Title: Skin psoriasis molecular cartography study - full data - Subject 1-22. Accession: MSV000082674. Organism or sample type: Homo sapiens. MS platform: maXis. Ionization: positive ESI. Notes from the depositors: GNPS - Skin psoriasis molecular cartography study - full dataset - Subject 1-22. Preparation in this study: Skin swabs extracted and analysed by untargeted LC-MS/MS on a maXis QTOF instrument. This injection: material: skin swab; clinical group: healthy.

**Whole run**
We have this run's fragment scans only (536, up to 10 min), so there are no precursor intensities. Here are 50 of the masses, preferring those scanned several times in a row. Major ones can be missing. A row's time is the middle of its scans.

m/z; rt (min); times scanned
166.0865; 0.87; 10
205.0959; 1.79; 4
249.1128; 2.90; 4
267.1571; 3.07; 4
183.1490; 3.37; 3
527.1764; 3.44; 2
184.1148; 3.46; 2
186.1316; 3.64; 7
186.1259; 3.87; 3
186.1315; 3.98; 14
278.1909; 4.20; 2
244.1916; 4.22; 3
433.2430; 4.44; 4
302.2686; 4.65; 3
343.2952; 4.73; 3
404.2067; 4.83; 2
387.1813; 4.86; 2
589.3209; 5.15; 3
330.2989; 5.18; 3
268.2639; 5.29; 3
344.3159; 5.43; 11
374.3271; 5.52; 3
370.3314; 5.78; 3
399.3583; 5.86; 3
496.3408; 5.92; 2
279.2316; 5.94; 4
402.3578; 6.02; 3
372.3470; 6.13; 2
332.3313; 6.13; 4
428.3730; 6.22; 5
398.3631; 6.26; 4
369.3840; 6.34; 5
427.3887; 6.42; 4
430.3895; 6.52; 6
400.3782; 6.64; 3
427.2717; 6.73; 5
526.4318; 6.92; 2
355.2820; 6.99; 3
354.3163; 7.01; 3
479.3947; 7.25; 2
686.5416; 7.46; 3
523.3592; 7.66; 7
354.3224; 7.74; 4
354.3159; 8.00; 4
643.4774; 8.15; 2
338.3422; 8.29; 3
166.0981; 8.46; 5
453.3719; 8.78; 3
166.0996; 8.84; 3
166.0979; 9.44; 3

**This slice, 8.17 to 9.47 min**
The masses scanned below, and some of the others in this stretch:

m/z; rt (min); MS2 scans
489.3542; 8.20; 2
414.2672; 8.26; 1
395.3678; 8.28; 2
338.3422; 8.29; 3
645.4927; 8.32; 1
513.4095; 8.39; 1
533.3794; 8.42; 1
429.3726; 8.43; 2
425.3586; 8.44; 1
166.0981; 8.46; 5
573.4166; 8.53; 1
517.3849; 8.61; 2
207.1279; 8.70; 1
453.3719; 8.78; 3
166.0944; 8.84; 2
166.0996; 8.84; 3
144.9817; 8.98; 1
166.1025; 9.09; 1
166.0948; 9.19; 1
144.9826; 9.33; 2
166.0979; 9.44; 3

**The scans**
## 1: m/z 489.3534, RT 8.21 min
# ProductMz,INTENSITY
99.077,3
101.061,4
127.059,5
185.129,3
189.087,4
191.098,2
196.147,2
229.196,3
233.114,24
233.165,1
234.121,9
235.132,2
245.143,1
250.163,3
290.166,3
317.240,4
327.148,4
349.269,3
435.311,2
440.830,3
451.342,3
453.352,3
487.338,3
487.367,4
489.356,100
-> Tentative composition C30H49O5+. A better scan would help confirm this.

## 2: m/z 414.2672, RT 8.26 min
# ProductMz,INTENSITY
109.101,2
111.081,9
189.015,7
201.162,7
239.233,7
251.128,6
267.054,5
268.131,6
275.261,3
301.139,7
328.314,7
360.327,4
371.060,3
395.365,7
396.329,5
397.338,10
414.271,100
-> Low-mass fragments fit 111.081 C7H11O+, 109.101 C8H13+. No confident formula. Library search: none.

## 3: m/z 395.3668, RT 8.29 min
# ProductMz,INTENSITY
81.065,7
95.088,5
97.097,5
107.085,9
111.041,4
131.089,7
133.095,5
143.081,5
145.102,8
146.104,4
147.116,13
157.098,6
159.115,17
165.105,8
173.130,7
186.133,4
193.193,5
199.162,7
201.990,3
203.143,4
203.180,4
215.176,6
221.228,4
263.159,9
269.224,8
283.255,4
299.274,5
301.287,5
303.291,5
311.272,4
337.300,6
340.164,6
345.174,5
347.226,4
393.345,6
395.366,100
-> Tentative composition C29H47+.

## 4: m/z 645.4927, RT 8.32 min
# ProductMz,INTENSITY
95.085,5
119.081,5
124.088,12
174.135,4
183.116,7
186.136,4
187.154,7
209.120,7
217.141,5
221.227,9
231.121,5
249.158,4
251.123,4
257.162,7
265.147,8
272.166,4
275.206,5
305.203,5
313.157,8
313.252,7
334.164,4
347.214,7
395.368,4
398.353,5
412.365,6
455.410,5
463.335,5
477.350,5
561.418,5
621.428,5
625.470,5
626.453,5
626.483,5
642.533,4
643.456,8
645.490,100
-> Tentative composition C34H70NaO9+. Another ion of the same compound would help confirm this.

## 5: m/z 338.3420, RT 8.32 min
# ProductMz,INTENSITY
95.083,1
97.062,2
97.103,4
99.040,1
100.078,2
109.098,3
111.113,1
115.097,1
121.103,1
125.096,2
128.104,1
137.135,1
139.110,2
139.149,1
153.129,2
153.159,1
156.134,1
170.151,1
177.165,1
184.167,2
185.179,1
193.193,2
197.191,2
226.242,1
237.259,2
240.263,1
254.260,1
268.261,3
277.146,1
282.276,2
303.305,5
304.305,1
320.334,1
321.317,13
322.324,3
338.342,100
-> Likely the lipid FA 22:1 amide (C22H43NO, [M+H]+). A better scan would help confirm this. Confidence 0.83.
Peak formulas, by exact mass:
125.096 = C8H13O+
197.191 = C13H25O+
237.259 = C17H33+
268.261 = C17H34NO+
303.305 = C22H39+
321.317 = C22H41O+
338.342 = precursor

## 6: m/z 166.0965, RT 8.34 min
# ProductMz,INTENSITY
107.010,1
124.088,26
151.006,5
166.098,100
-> Ion C8H12N3O+, likely [M+H]+ of C8H11N3O; structure open. A better scan would help confirm this. Confidence 0.73.
Peak formulas, by exact mass:
124.088 = C6H10N3+
166.098 = precursor

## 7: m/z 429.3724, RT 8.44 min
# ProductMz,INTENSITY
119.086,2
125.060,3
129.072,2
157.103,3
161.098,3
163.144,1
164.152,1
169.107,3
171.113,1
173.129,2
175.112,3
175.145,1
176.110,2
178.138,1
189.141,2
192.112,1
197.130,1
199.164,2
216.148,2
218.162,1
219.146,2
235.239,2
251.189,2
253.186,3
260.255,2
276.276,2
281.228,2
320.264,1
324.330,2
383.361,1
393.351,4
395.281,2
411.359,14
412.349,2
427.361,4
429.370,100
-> Tentative composition C29H49O2+.

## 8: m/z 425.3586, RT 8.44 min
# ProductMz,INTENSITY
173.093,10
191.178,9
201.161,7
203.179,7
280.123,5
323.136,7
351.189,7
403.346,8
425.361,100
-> Ion C24H50NaO4+, likely [M+Na]+ of C24H50O4; structure open. Another ion of the same compound would help confirm this. Confidence 0.91.
Peak formulas, by exact mass:
203.179 = C15H23+
425.361 = precursor

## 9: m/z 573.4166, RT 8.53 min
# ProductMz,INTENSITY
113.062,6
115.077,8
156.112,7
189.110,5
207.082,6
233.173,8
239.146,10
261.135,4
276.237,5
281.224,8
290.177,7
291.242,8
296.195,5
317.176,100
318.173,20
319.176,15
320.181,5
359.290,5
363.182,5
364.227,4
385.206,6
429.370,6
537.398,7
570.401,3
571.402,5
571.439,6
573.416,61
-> Tentative composition C33H58NaO6+. A better scan would help confirm this. Some main peaks are unassigned, so the spectrum may be mixed.

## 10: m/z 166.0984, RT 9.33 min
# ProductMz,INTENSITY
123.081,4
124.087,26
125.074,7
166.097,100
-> Ion C8H12N3O+, likely [M+H]+ of C8H11N3O; structure open. Confidence 0.98. Likely class: Organonitrogen compounds.
Peak formulas, by exact mass:
124.087 = C6H10N3+
166.097 = precursor
Ranked candidates for C8H11N3O [M+H]+:
N-(4,6-dimethylpyrimidin-2-yl)acetamide, CC(=O)Nc1nc(C)cc(C)n1 0.05
N-(2,5-dimethylpyrimidin-4-yl)acetamide, CC(=O)Nc1nc(C)ncc1C (in silico) 0.05
something else 0.90

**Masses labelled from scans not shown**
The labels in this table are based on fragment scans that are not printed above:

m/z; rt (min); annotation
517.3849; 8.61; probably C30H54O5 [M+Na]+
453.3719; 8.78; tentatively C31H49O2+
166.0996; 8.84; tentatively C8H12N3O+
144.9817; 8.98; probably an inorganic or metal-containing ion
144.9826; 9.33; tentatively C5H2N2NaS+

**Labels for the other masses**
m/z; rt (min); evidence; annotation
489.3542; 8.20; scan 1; tentatively C30H49O5+
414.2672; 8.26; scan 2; no label
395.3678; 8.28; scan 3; tentatively C29H47+
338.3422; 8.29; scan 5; likely FA 22:1 amide, C22H43NO [M+H]+, usually a lab contaminant
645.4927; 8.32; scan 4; tentatively C34H70NaO9+
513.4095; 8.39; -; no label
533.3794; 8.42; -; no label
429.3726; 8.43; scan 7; tentatively C29H49O2+
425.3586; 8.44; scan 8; probably C24H50O4 [M+Na]+
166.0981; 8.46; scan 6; probably C8H11N3O [M+H]+
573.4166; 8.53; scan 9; tentatively C33H58NaO6+ (the spectrum may be mixed)
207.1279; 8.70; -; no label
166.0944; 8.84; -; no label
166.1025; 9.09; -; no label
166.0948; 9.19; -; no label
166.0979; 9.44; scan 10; probably C8H11N3O [M+H]+